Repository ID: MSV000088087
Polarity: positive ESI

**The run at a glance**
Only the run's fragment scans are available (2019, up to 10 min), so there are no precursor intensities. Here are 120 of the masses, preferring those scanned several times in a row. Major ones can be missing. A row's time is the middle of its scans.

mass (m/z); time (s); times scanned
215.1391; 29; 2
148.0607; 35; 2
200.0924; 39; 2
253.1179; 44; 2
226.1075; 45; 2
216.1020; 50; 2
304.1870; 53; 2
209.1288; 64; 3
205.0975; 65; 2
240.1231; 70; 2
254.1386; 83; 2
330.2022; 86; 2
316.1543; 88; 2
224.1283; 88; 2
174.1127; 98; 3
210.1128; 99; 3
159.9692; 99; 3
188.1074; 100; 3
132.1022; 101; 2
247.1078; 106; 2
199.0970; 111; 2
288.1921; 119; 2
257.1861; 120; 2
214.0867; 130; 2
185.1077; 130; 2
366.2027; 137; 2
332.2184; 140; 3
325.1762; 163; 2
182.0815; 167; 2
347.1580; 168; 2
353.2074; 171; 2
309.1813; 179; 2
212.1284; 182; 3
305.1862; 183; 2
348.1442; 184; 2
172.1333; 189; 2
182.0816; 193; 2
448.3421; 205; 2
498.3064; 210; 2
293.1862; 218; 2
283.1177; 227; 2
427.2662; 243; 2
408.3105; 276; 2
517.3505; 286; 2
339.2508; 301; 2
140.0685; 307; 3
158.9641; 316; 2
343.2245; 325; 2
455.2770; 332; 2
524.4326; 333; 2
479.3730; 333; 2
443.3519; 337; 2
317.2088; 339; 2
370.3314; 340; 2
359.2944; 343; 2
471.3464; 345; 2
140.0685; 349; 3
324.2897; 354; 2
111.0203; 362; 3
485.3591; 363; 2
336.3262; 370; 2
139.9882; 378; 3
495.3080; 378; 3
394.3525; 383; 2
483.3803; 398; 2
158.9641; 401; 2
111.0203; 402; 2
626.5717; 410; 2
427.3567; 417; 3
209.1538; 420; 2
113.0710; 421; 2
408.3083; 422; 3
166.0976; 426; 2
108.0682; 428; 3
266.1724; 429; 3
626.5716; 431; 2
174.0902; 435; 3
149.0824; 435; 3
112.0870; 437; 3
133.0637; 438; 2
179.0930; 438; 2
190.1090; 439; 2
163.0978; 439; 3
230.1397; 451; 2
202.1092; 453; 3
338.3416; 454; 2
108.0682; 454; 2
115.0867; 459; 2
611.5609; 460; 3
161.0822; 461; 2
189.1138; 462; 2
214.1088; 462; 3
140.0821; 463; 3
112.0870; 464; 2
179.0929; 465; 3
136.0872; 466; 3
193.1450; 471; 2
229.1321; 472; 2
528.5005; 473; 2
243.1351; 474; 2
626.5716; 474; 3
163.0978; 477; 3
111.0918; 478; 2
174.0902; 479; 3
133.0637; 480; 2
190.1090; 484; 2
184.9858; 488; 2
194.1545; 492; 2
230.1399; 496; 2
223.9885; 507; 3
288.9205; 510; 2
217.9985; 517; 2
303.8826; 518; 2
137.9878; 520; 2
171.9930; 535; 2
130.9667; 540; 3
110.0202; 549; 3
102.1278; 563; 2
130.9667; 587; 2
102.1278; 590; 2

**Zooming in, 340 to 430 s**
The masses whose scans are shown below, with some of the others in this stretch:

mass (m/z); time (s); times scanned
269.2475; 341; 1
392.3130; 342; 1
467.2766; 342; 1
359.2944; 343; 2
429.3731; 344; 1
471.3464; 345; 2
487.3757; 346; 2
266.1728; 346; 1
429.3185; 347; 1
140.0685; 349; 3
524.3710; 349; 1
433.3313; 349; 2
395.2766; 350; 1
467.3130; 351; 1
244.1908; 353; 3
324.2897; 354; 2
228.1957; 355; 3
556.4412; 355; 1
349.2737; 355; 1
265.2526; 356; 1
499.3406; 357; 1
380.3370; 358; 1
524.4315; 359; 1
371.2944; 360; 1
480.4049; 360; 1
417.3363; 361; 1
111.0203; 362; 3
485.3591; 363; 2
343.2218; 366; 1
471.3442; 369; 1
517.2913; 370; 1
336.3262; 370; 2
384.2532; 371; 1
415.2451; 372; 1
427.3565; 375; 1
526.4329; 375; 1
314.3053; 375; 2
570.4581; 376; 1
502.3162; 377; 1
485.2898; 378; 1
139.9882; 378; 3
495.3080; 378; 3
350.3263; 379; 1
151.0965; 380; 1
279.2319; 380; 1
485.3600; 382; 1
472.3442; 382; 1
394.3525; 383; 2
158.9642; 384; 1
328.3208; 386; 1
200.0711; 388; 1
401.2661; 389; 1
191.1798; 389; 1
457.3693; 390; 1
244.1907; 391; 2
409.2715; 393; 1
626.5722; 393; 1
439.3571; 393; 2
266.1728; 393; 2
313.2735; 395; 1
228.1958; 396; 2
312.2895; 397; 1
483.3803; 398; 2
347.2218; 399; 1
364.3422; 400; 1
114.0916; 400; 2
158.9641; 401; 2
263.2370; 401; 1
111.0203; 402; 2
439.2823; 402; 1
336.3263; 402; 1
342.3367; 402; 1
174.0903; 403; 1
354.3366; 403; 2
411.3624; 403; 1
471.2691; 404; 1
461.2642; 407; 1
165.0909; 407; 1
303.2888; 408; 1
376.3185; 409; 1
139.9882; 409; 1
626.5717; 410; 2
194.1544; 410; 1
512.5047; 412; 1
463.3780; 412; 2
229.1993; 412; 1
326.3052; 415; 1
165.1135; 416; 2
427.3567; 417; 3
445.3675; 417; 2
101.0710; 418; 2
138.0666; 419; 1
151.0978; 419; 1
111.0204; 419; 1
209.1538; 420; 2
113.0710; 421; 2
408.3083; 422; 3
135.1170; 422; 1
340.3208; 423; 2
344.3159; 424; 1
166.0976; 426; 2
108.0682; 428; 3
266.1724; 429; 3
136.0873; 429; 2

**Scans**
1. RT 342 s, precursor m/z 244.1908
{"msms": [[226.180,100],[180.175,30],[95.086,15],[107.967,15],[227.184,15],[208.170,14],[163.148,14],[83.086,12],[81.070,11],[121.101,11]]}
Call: Likely formula C13H25NO3 ([M+H]+, ion C13H26NO3+). (p = 0.95). Class: Fatty Acyls.
Annotated peaks: 81.070 C6H9+ (loss of C7H17NO3); 83.086 C6H11+ (loss of C7H15NO3); 95.086 C7H11+ (loss of C6H15NO3); 121.101 C9H13+; 163.148 C12H19+; 180.175 C12H22N+ (loss of CH2O2 + H2O); 208.170 C13H22NO+ (loss of 2 H2O); 226.180 C13H24NO2+ (loss of H2O)
Ranked candidates for C13H25NO3 [M+H]+: 13-amino-13-oxotridecanoic acid, NC(=O)CCCCCCCCCCCC(=O)O (in silico), p=0.21; other, p=0.79

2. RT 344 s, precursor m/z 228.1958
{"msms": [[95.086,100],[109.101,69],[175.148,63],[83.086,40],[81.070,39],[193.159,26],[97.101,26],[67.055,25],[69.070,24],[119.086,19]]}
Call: The ion is C13H26NO2+. (p = 1.00). Class: Fatty Acyls.
Annotated peaks: 67.055 C5H7+ (loss of C8H19NO2); 69.070 C5H9+ (loss of C8H17NO2); 81.070 C6H9+ (loss of C7H17NO2); 83.086 C6H11+ (loss of C7H15NO2); 95.086 C7H11+ (loss of C6H15NO2); 97.101 C7H13+ (loss of C6H13NO2); 109.101 C8H13+ (loss of C5H13NO2); 119.086 C9H11+; 175.148 C13H19+ (loss of 2 H2O + NH3); 193.159 C13H21O+ (loss of H2O + NH3)

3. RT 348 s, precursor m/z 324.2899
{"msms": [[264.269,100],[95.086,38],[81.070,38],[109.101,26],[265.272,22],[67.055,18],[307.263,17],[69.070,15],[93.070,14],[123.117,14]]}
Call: The ion is C20H38NO2+. (p = 1.00).
Annotated peaks: 67.055 C5H7+; 69.070 C5H9+; 81.070 C6H9+; 93.070 C7H9+; 95.086 C7H11+; 109.101 C8H13+; 123.117 C9H15+; 264.269 C18H34N+ (loss of C2H4O2); 307.263 C20H35O2+ (loss of NH3)

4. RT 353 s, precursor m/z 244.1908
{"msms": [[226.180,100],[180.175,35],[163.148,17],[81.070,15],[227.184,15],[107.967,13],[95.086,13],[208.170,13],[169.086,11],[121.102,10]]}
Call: Likely formula C13H25NO3 ([M+H]+, ion C13H26NO3+). (p = 0.94). Class: Fatty Acyls.
Annotated peaks: 81.070 C6H9+ (loss of C7H17NO3); 95.086 C7H11+ (loss of C6H15NO3); 121.102 C9H13+; 163.148 C12H19+; 180.175 C12H22N+ (loss of CH2O2 + H2O); 208.170 C13H22NO+ (loss of 2 H2O); 226.180 C13H24NO2+ (loss of H2O)
Ranked candidates for C13H25NO3 [M+H]+: 13-amino-13-oxotridecanoic acid, NC(=O)CCCCCCCCCCCC(=O)O (in silico), p=0.21; other, p=0.79

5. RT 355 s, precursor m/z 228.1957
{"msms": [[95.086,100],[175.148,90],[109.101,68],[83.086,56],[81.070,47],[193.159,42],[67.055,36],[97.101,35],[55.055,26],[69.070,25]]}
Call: The ion is C13H26NO2+. (p = 1.00). Class: Fatty Acyls.
Annotated peaks: 55.055 C4H7+ (loss of C9H19NO2); 67.055 C5H7+ (loss of C8H19NO2); 69.070 C5H9+ (loss of C8H17NO2); 81.070 C6H9+ (loss of C7H17NO2); 83.086 C6H11+ (loss of C7H15NO2); 95.086 C7H11+ (loss of C6H15NO2); 97.101 C7H13+ (loss of C6H13NO2); 109.101 C8H13+ (loss of C5H13NO2); 175.148 C13H19+ (loss of 2 H2O + NH3); 193.159 C13H21O+ (loss of H2O + NH3)

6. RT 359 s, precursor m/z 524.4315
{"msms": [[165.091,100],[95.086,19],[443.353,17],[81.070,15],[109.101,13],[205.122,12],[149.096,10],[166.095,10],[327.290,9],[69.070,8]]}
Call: The ion is C31H58NO5+. (p = 0.96). Class: Prenol lipids.
Annotated peaks: 69.070 C5H9+; 81.070 C6H9+; 95.086 C7H11+; 109.101 C8H13+; 149.096 C10H13O+; 165.091 C10H13O2+; 205.122 C13H17O2+; 327.290 C20H39O3+ (loss of C11H19NO2); 443.353 C29H47O3+

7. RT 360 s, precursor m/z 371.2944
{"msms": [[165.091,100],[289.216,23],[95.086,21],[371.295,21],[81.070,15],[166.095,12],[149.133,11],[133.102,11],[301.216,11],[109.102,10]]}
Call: Ion formula probably C25H39O2+. The call may need more than this one scan. (p = 0.63).
Annotated peaks: 81.070 C6H9+; 95.086 C7H11+; 109.102 C8H13+; 133.102 C10H13+; 149.133 C11H17+; 165.091 C10H13O2+; 289.216 C19H29O2+ (loss of C6H10); 301.216 C20H29O2+ (loss of C5H10); 371.295 C25H39O2+ precursor

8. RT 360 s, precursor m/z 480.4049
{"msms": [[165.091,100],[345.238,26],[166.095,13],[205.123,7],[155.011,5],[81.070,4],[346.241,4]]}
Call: Likely formula C29H50O4 ([M+NH4]+, ion C29H54NO4+). (p = 0.97). Class: Prenol lipids.
Annotated peaks: 81.070 C6H9+; 165.091 C10H13O2+; 205.123 C13H17O2+

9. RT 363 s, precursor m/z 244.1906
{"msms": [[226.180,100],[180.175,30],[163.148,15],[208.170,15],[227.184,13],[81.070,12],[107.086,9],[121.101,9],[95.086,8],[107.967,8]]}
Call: Likely formula C13H25NO3 ([M+H]+, ion C13H26NO3+). (p = 0.96). Class: Fatty Acyls.
Annotated peaks: 81.070 C6H9+ (loss of C7H17NO3); 95.086 C7H11+ (loss of C6H15NO3); 107.086 C8H11+; 121.101 C9H13+; 163.148 C12H19+; 180.175 C12H22N+ (loss of CH2O2 + H2O); 208.170 C13H22NO+ (loss of 2 H2O); 226.180 C13H24NO2+ (loss of H2O)
Ranked candidates for C13H25NO3 [M+H]+: 13-amino-13-oxotridecanoic acid, NC(=O)CCCCCCCCCCCC(=O)O (in silico), p=0.21; other, p=0.79

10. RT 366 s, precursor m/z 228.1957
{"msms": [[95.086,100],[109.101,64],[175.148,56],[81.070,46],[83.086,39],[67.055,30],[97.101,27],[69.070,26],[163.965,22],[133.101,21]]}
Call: The ion is C13H26NO2+. (p = 1.00). Class: Fatty Acyls.
Annotated peaks: 67.055 C5H7+ (loss of C8H19NO2); 69.070 C5H9+ (loss of C8H17NO2); 81.070 C6H9+ (loss of C7H17NO2); 83.086 C6H11+ (loss of C7H15NO2); 95.086 C7H11+ (loss of C6H15NO2); 97.101 C7H13+ (loss of C6H13NO2); 109.101 C8H13+ (loss of C5H13NO2); 133.101 C10H13+; 175.148 C13H19+ (loss of 2 H2O + NH3)

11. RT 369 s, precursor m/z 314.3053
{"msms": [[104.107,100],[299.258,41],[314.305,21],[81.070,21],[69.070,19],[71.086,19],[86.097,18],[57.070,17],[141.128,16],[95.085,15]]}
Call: Ion formula probably C19H40NO2+. The call may need more than this one scan. (p = 0.63).
Annotated peaks: 57.070 C4H9+; 69.070 C5H9+; 71.086 C5H11+; 81.070 C6H9+; 95.085 C7H11+; 141.128 C9H17O+ (loss of C10H23NO); 314.305 C19H40NO2+ precursor

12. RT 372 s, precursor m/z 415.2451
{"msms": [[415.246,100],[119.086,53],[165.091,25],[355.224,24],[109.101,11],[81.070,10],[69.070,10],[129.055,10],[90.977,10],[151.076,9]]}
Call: Ion formula probably C23H36NaO5+. (p = 0.62).
Annotated peaks: 69.070 C5H9+; 81.070 C6H9+; 109.101 C8H13+; 119.086 C9H11+; 129.055 C6H9O3+; 151.076 C9H11O2+; 165.091 C10H13O2+; 355.224 C21H32NaO3+ (loss of C2H4O2); 415.246 C23H36NaO5+ precursor

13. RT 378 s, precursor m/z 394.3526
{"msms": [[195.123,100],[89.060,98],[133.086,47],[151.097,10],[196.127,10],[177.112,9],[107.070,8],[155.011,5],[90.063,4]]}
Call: Likely formula C21H44O5 ([M+NH4]+, ion C21H48NO5+). (p = 0.98). Class: Organooxygen compounds.
Annotated peaks: 107.070 C4H11O3+; 151.097 C6H15O4+; 195.123 C8H19O5+ (loss of C13H29N)
Ranked candidates for C21H44O5 [M+NH4]+: 2-[2-[2-(2-tridecoxyethoxy)ethoxy]ethoxy]ethanol, CCCCCCCCCCCCCOCCOCCOCCOCCO, p=0.13; 2-[2-[2-(2-tridecan-7-yloxyethoxy)ethoxy]ethoxy]ethanol, CCCCCCC(CCCCCC)OCCOCCOCCOCCO, p=0.06; CCCCCCCCCCCC(C)OCCOCCOCCOCCO (in silico), p=0.04; other, p=0.77

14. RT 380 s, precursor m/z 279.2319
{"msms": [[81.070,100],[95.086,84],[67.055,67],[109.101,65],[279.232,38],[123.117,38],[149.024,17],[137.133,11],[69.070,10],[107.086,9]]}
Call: The ion is C18H31O2+. (p = 1.00). Class: Fatty Acyls. Possibly formed in the source.
Annotated peaks: 67.055 C5H7+; 69.070 C5H9+; 81.070 C6H9+ (loss of C12H22O2); 95.086 C7H11+ (loss of C11H20O2); 107.086 C8H11+ (loss of C10H20O2); 109.101 C8H13+ (loss of C10H18O2); 123.117 C9H15+ (loss of C9H16O2); 137.133 C10H17+ (loss of C8H14O2); 279.232 C18H31O2+ precursor

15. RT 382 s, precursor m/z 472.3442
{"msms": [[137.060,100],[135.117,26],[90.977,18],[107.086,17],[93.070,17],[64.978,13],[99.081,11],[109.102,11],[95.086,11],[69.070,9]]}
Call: Low-mass fragments fit 137.060 C8H9O2+, 135.117 C10H15+, 109.102 C8H13+, 107.086 C8H11+, 99.081 C6H11O+, 95.086 C7H11+, 93.070 C7H9+, 69.070 C5H9+. Formula: undetermined. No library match.

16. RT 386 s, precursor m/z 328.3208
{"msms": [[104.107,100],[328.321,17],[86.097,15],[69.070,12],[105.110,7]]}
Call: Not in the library, but it fragments like Pentadecanoyl Ethanolamide (CCCCCCCCCCCCCCC(=O)NCCO) offset by +42.0470 = +C3H6. Formula C20H41NO2, [M+H]+. Suggests C3H6 more (longer chain). The formula is firmer than the structure.
Annotated peaks: 69.070 C5H9+; 104.107 C5H14NO+; 328.321 C20H42NO2+ precursor

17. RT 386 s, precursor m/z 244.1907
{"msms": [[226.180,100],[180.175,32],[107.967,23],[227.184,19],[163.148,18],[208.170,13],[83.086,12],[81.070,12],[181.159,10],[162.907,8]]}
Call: Likely formula C13H25NO3 ([M+H]+, ion C13H26NO3+). (p = 0.95).
Annotated peaks: 81.070 C6H9+ (loss of C7H17NO3); 83.086 C6H11+ (loss of C7H15NO3); 163.148 C12H19+; 180.175 C12H22N+ (loss of CH2O2 + H2O); 181.159 C12H21O+ (loss of CH5NO2); 208.170 C13H22NO+ (loss of 2 H2O); 226.180 C13H24NO2+ (loss of H2O)
Ranked candidates for C13H25NO3 [M+H]+: 13-amino-13-oxotridecanoic acid, NC(=O)CCCCCCCCCCCC(=O)O (in silico), p=0.13; N-Undecanoylglycine, CCCCCCCCCCC(=O)NCC(=O)O, p=0.05; other, p=0.82

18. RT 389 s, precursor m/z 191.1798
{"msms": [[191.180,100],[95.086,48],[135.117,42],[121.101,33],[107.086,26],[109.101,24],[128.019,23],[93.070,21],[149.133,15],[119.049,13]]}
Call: Ion formula probably C14H23+. (p = 0.69).
Annotated peaks: 93.070 C7H9+ (loss of C7H14); 95.086 C7H11+ (loss of C7H12); 107.086 C8H11+ (loss of C6H12); 109.101 C8H13+ (loss of C6H10); 121.101 C9H13+ (loss of C5H10); 135.117 C10H15+ (loss of C4H8); 149.133 C11H17+ (loss of C3H6); 191.180 C14H23+ precursor

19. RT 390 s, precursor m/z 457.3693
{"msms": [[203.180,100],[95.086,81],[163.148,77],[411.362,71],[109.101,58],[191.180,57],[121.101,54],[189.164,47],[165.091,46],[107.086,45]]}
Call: Likely formula C30H48O3 ([M+H]+, ion C30H49O3+). (p = 0.95). Class: Prenol lipids.
Annotated peaks: 95.086 C7H11+; 107.086 C8H11+; 109.101 C8H13+; 121.101 C9H13+; 163.148 C12H19+; 165.091 C10H13O2+; 189.164 C14H21+; 191.180 C14H23+; 203.180 C15H23+; 411.362 C29H47O+ (loss of CH2O2)

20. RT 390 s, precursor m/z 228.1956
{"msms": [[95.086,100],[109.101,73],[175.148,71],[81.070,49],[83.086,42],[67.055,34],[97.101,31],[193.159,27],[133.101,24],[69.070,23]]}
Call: The ion is C13H26NO2+. (p = 1.00). Class: Fatty Acyls.
Annotated peaks: 67.055 C5H7+ (loss of C8H19NO2); 69.070 C5H9+ (loss of C8H17NO2); 81.070 C6H9+ (loss of C7H17NO2); 83.086 C6H11+ (loss of C7H15NO2); 95.086 C7H11+ (loss of C6H15NO2); 97.101 C7H13+ (loss of C6H13NO2); 109.101 C8H13+ (loss of C5H13NO2); 133.101 C10H13+; 175.148 C13H19+ (loss of 2 H2O + NH3); 193.159 C13H21O+ (loss of H2O + NH3)

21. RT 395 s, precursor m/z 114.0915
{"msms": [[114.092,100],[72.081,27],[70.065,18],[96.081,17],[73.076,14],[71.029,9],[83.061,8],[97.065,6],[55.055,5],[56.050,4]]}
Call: The ion is C6H12NO+. (p = 1.00).
Annotated peaks: 55.055 C4H7+ (loss of C2H5NO); 56.050 C3H6N+ (loss of C3H6O); 70.065 C4H8N+ (loss of C2H4O); 72.081 C4H10N+ (loss of C2H2O); 96.081 C6H10N+ (loss of H2O); 97.065 C6H9O+ (loss of NH3); 114.092 C6H12NO+ precursor

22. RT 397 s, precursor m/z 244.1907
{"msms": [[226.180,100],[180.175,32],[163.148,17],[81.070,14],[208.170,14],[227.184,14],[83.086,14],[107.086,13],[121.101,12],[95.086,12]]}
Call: Likely formula C13H25NO3 ([M+H]+, ion C13H26NO3+). (p = 0.97). Class: Fatty Acyls.
Annotated peaks: 81.070 C6H9+ (loss of C7H17NO3); 83.086 C6H11+ (loss of C7H15NO3); 95.086 C7H11+ (loss of C6H15NO3); 107.086 C8H11+; 121.101 C9H13+; 163.148 C12H19+; 180.175 C12H22N+ (loss of CH2O2 + H2O); 208.170 C13H22NO+ (loss of 2 H2O); 226.180 C13H24NO2+ (loss of H2O)
Ranked candidates for C13H25NO3 [M+H]+: 13-amino-13-oxotridecanoic acid, NC(=O)CCCCCCCCCCCC(=O)O (in silico), p=0.21; other, p=0.79

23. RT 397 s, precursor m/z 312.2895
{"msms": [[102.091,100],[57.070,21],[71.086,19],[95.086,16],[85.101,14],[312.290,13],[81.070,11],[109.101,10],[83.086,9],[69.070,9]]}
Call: The ion is C19H38NO2+. (p = 0.96).
Annotated peaks: 57.070 C4H9+; 69.070 C5H9+; 71.086 C5H11+; 81.070 C6H9+; 83.086 C6H11+; 85.101 C6H13+; 95.086 C7H11+; 102.091 C5H12NO+; 109.101 C8H13+; 312.290 C19H38NO2+ precursor

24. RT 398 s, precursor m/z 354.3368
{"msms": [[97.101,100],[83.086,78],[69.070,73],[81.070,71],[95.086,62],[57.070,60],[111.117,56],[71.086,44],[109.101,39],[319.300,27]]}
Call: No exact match. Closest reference: FA 22:1 amide ([M+H]+ 338.3417), shifted by +15.9949 (+O). Likely C22H43NO2, observed as [M+H]+. Most simply an extra oxygen (hydroxylated or oxidized form), position undetermined. The link is tentative.
Annotated peaks: 57.070 C4H9+; 69.070 C5H9+; 71.086 C5H11+; 81.070 C6H9+; 83.086 C6H11+; 95.086 C7H11+; 97.101 C7H13+; 109.101 C8H13+; 111.117 C8H15+; 319.300 C22H39O+ (loss of H2O + NH3)

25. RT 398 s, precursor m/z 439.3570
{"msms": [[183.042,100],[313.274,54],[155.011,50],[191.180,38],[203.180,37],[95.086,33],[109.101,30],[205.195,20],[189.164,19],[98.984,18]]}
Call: The ion is C30H47O2+. (p = 0.98).
Annotated peaks: 95.086 C7H11+; 109.101 C8H13+; 189.164 C14H21+; 191.180 C14H23+; 203.180 C15H23+; 205.195 C15H25+

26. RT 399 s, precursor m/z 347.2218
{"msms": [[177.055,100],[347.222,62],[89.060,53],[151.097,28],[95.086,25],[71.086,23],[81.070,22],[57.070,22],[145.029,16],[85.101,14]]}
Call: Tentatively CCCCCCCCCC(=O)C=C(O)C=Cc1ccc(O)c(OC)c1 (C21H30O4, [M+H]+). (p = 0.67).
Annotated peaks: 57.070 C4H9+; 71.086 C5H11+; 81.070 C6H9+; 85.101 C6H13+; 95.086 C7H11+; 145.029 C9H5O2+; 151.097 C6H15O4+ (loss of C15H16); 177.055 C10H9O3+ (loss of C11H22O); 347.222 C21H31O4+ precursor
Ranked candidates for C21H30O4 [M+H]+: CCCCCCCCCC(=O)C=C(O)C=Cc1ccc(O)c(OC)c1, p=0.67; C=CC(O)=C(C(=O)CCCCCCCCC)c1ccc(O)c(OC)c1, p=0.04; other, p=0.29

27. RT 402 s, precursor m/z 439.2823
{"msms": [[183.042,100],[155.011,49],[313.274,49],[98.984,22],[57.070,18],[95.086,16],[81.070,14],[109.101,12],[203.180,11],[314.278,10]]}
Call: Likely formula C21H43O7P ([M+H]+, ion C21H44O7P+). (p = 0.94). Class: Glycerophospholipids.
Annotated peaks: 57.070 C4H9+; 81.070 C6H9+; 95.086 C7H11+; 98.984 H4O4P+; 109.101 C8H13+; 155.011 C3H8O5P+; 183.042 C5H12O5P+; 203.180 C15H23+; 313.274 C19H37O3+ (loss of C2H7O4P)
Ranked candidates for C21H43O7P [M+H]+: CCCCCCCCCCCCCCCC(=O)OCC(O)COP(=O)(O)OCC, p=0.48; CCCCCCCCCCCCCCCC(=O)OCC(O)COP(=O)(OC)OC, p=0.10; other, p=0.42

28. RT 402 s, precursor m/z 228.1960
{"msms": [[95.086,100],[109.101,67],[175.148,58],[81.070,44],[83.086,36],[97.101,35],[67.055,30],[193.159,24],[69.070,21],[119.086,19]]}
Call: The ion is C13H26NO2+. (p = 1.00). Class: Fatty Acyls.
Annotated peaks: 67.055 C5H7+ (loss of C8H19NO2); 69.070 C5H9+ (loss of C8H17NO2); 81.070 C6H9+ (loss of C7H17NO2); 83.086 C6H11+ (loss of C7H15NO2); 95.086 C7H11+ (loss of C6H15NO2); 97.101 C7H13+ (loss of C6H13NO2); 109.101 C8H13+ (loss of C5H13NO2); 119.086 C9H11+; 175.148 C13H19+ (loss of 2 H2O + NH3); 193.159 C13H21O+ (loss of H2O + NH3)

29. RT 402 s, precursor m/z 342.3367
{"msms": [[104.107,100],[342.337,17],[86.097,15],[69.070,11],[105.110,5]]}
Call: Likely formula C21H43NO2 ([M+H]+, ion C21H44NO2+). (p = 0.95).
Annotated peaks: 69.070 C5H9+; 86.097 C5H12N+; 104.107 C5H14NO+; 342.337 C21H44NO2+ precursor

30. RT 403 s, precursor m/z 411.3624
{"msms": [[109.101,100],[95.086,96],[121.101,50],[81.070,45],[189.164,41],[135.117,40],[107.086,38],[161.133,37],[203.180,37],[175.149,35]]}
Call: The ion is C29H47O+. (p = 0.97).
Annotated peaks: 81.070 C6H9+; 95.086 C7H11+; 107.086 C8H11+; 109.101 C8H13+; 121.101 C9H13+; 135.117 C10H15+; 161.133 C12H17+; 175.149 C13H19+; 189.164 C14H21+; 203.180 C15H23+

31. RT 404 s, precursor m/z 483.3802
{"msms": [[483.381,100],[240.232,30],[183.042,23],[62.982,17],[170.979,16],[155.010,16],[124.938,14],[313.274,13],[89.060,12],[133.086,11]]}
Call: Low-mass fragments fit 133.086 C6H13O3+, 89.060 C4H9O2+. Possible markers: 133.086 (polyethylene glycol unit), 89.060 (polyethylene glycol unit). Formula: undetermined. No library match.

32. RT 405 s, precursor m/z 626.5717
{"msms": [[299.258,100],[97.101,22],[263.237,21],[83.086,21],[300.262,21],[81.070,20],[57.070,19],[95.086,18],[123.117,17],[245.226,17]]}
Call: Ion formula probably C38H76NO5+.
Annotated peaks: 57.070 C4H9+; 81.070 C6H9+; 83.086 C6H11+; 95.086 C7H11+; 97.101 C7H13+; 123.117 C9H15+; 245.226 C18H29+; 263.237 C18H31O+; 299.258 C18H35O3+

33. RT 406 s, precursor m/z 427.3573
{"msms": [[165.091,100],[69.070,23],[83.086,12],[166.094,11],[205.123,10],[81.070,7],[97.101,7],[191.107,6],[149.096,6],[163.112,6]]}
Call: The ion is C29H47O2+. (p = 0.99). Class: Prenol lipids.
Annotated peaks: 69.070 C5H9+; 81.070 C6H9+; 83.086 C6H11+; 97.101 C7H13+; 149.096 C10H13O+; 163.112 C11H15O+; 165.091 C10H13O2+; 191.107 C12H15O2+; 205.123 C13H17O2+

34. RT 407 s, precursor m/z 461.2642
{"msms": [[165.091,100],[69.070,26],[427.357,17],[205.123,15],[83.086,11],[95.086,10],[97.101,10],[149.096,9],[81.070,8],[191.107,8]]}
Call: Likely formula C21H43O7P ([M+Na]+, ion C21H43NaO7P+). This scan alone may not settle the call. (p = 0.71).
Annotated peaks: 69.070 C5H9+; 81.070 C6H9+; 83.086 C6H11+; 95.086 C7H11+; 97.101 C7H13+; 149.096 C10H13O+; 165.091 C10H13O2+; 191.107 C12H15O2+; 205.123 C13H17O2+
Ranked candidates for C21H43O7P [M+Na]+: CCCCCCCCCCCCCCCC(=O)OCC(O)COP(=O)(O)OCC, p=0.24; CCCCCCCCCCCCCCCC(=O)OCC(O)COP(=O)(OC)OC, p=0.14; other, p=0.62

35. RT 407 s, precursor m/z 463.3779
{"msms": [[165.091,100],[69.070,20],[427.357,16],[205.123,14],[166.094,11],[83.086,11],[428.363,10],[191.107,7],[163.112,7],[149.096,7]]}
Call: [M+H]+ of C29H50O4; a weak lead is Cc1c(C)c2c(c(C)c1O)CCC(C)(CCCC(C)CCCC(C)(O)CCCC(C)(C)O)O2 or something close to it. (p = 0.51). Class: Prenol lipids.
Annotated peaks: 69.070 C5H9+; 83.086 C6H11+; 149.096 C10H13O+; 163.112 C11H15O+; 165.091 C10H13O2+; 191.107 C12H15O2+; 205.123 C13H17O2+; 427.357 C29H47O2+ (loss of 2 H2O)
Ranked candidates for C29H50O4 [M+H]+: Cc1c(C)c2c(c(C)c1O)CCC(C)(CCCC(C)CCCC(C)(O)CCCC(C)(C)O)O2, p=0.15; Cc1c(C)c2c(c(C)c1O)CCC(C)(CCCC(C)CC(O)CC(C)CCCC(C)(C)O)O2, p=0.05; other, p=0.80

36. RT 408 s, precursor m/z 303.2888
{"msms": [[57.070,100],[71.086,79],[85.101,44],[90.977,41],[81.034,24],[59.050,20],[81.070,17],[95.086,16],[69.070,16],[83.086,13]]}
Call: Likely formula C18H38O3 ([M+H]+, ion C18H39O3+). (p = 0.92).
Annotated peaks: 57.070 C4H9+; 59.050 C3H7O+; 69.070 C5H9+; 71.086 C5H11+; 81.070 C6H9+; 83.086 C6H11+; 85.101 C6H13+; 95.086 C7H11+

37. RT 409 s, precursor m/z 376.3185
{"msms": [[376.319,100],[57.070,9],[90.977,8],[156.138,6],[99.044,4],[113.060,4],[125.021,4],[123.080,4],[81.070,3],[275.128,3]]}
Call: The ion is C22H43NNaO2+. This ion alone may not settle the call. (p = 0.97).
Annotated peaks: 57.070 C4H9+; 81.070 C6H9+; 99.044 C5H7O2+; 113.060 C6H9O2+; 123.080 C8H11O+; 156.138 C9H18NO+; 376.319 C22H43NNaO2+ precursor

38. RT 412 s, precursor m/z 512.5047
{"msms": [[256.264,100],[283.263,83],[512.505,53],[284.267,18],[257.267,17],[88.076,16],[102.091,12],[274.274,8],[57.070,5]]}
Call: The ion is C32H66NO3+. (p = 0.99).
Annotated peaks: 57.070 C4H9+; 88.076 C4H10NO+; 102.091 C5H12NO+; 256.264 C16H34NO+; 274.274 C16H36NO2+; 283.263 C18H35O2+; 512.505 C32H66NO3+ precursor

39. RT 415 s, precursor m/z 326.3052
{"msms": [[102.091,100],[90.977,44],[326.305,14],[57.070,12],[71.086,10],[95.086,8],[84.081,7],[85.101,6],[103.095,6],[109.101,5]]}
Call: The ion is C20H40NO2+. (p = 1.00).
Annotated peaks: 57.070 C4H9+; 71.086 C5H11+; 84.081 C5H10N+; 85.101 C6H13+; 95.086 C7H11+; 102.091 C5H12NO+; 109.101 C8H13+; 326.305 C20H40NO2+ precursor

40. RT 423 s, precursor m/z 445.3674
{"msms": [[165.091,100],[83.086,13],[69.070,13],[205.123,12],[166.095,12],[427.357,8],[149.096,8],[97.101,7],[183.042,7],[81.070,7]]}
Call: Likely formula C29H48O3 ([M+H]+, ion C29H49O3+). (p = 0.85). Class: Prenol lipids.
Annotated peaks: 69.070 C5H9+; 81.070 C6H9+; 83.086 C6H11+; 97.101 C7H13+; 149.096 C10H13O+; 165.091 C10H13O2+; 205.123 C13H17O2+; 427.357 C29H47O2+ (loss of H2O)
Ranked candidates for C29H48O3 [M+H]+: Cc1c(C)c2c(c(C)c1O)CC(=O)C(C)(CCCC(C)CCCC(C)CCCC(C)C)O2, p=0.17; Cc1c(C)c2c(c(C)c1O)CCC(C)(CCCC(C)CCCC(C)CCCC1(C)CO1)O2 (in silico), p=0.06; other, p=0.77

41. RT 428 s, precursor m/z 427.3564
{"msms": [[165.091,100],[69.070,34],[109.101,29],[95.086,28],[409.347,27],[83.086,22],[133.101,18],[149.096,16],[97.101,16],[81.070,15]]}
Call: This mass peaks at the same time as that of scan 35, and together they fit one molecule, C29H50O4, as [M+H]+ there and [M+H-2H2O]+ here. The ion is then C29H47O2+.
Annotated peaks: 69.070 C5H9+; 81.070 C6H9+; 83.086 C6H11+; 95.086 C7H11+; 97.101 C7H13+; 109.101 C8H13+; 133.101 C10H13+; 149.096 C10H13O+; 165.091 C10H13O2+; 409.347 C29H45O+ (loss of H2O)

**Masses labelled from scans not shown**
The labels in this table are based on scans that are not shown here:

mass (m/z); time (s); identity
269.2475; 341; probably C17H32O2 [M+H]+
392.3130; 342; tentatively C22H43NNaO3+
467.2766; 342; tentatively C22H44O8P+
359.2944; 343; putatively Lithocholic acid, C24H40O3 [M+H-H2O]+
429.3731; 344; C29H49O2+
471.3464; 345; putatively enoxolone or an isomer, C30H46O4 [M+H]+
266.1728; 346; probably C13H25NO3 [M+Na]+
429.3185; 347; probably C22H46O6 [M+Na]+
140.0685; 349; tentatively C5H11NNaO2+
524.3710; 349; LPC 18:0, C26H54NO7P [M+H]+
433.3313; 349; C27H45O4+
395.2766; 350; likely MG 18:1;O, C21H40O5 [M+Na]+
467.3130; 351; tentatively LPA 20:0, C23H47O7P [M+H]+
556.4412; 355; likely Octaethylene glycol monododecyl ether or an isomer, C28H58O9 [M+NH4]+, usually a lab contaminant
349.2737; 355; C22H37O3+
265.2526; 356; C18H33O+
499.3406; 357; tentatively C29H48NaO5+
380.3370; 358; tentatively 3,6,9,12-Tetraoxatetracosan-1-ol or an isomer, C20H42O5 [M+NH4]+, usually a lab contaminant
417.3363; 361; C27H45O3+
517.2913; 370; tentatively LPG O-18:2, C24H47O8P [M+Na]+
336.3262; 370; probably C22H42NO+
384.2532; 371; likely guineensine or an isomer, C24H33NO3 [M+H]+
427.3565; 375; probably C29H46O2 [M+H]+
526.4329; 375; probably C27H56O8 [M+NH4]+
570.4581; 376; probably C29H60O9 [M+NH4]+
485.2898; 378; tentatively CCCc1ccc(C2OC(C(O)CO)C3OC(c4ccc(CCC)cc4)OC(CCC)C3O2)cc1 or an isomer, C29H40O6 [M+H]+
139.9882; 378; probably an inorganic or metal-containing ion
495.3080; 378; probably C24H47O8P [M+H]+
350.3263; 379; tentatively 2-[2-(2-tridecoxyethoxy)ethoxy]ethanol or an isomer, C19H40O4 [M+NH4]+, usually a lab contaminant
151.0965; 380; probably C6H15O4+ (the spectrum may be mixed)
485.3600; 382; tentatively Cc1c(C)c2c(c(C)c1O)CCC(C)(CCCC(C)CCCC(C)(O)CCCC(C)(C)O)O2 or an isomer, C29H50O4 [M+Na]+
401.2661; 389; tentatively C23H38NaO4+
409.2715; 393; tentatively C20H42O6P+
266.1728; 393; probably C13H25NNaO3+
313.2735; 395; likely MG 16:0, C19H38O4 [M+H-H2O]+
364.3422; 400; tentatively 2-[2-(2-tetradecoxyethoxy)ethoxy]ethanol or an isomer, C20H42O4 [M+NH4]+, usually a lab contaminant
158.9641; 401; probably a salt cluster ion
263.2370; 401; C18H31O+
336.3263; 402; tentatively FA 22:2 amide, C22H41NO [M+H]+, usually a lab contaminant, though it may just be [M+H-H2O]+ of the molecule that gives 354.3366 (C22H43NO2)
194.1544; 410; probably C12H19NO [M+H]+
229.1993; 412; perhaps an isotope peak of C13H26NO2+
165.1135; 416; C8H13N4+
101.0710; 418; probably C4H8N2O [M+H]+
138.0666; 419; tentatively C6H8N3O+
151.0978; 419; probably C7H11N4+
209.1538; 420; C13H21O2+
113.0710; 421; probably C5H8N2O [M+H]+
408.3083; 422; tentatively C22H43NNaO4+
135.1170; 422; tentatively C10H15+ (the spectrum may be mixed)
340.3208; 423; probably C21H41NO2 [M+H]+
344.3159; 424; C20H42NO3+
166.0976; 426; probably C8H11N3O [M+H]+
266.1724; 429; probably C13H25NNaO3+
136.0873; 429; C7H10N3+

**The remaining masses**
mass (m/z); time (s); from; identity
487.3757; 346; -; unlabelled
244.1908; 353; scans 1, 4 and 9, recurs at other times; probably C13H25NO3 [M+H]+ (perhaps background, or a peak's tail)
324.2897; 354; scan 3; C20H38NO2+
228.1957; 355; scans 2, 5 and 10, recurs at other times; C13H26NO2+ (perhaps background, or a peak's tail)
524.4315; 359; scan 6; C31H58NO5+
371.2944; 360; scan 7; tentatively C25H39O2+
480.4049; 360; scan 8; probably C29H50O4 [M+NH4]+
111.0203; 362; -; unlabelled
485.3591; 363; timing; probably [M+Na]+ of the molecule that gives 480.4049 (C29H50O4)
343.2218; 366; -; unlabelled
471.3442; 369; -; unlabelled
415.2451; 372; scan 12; tentatively C23H36NaO5+
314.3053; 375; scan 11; tentatively C19H40NO2+
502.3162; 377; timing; probably [M+NH4]+ of the molecule that gives 485.2898 (C29H40O6)
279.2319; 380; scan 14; C18H31O2+
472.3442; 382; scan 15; unlabelled
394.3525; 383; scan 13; probably C21H44O5 [M+NH4]+
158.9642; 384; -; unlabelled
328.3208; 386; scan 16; probably C20H41NO2 [M+H]+
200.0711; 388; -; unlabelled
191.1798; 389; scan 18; tentatively C14H23+
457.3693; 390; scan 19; probably C30H48O3 [M+H]+
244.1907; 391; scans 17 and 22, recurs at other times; probably C13H25NO3 [M+H]+ (perhaps background, or a peak's tail)
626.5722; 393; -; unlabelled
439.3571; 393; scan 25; C30H47O2+
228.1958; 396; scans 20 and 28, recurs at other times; C13H26NO2+ (perhaps background, or a peak's tail)
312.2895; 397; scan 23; C19H38NO2+
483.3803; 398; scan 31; unlabelled
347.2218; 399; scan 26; tentatively CCCCCCCCCC(=O)C=C(O)C=Cc1ccc(O)c(OC)c1, C21H30O4 [M+H]+
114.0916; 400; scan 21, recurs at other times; C6H12NO+ (perhaps background, or a peak's tail)
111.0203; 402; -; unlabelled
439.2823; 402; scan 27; probably C21H43O7P [M+H]+
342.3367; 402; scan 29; probably C21H43NO2 [M+H]+
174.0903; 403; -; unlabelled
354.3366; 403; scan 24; probably C22H43NO2 [M+H]+
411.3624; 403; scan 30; C29H47O+
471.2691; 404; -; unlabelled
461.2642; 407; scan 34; probably C21H43O7P [M+Na]+
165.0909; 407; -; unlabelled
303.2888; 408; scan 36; probably C18H38O3 [M+H]+
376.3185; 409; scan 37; probably C22H43NNaO2+
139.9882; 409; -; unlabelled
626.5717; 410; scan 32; tentatively C38H76NO5+
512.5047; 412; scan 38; C32H66NO3+
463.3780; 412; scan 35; tentatively Cc1c(C)c2c(c(C)c1O)CCC(C)(CCCC(C)CCCC(C)(O)CCCC(C)(C)O)O2 or an isomer, C29H50O4 [M+H]+
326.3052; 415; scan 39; C20H40NO2+
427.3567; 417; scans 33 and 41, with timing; probably [M+H-2H2O]+ of the molecule that gives 463.3780 (C29H50O4)
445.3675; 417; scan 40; probably C29H48O3 [M+H]+
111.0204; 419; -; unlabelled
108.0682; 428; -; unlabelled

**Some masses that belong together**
- At 360 s, 2 masses probably come from one molecule, C29H50O4: 480.4049 [M+NH4]+ and 485.3591 [M+Na]+.
- At 378 s, 2 masses probably come from one molecule, tentatively CCCc1ccc(C2OC(C(O)CO)C3OC(c4ccc(CCC)cc4)OC(CCC)C3O2)cc1 or an isomer (C29H40O6): 485.2898 [M+H]+ and 502.3162 [M+NH4]+.
- At 412 s, 2 masses probably come from one molecule, tentatively Cc1c(C)c2c(c(C)c1O)CCC(C)(CCCC(C)CCCC(C)(O)CCCC(C)(C)O)O2 or an isomer (C29H50O4): 463.3780 [M+H]+ and 427.3567 [M+H-2H2O]+.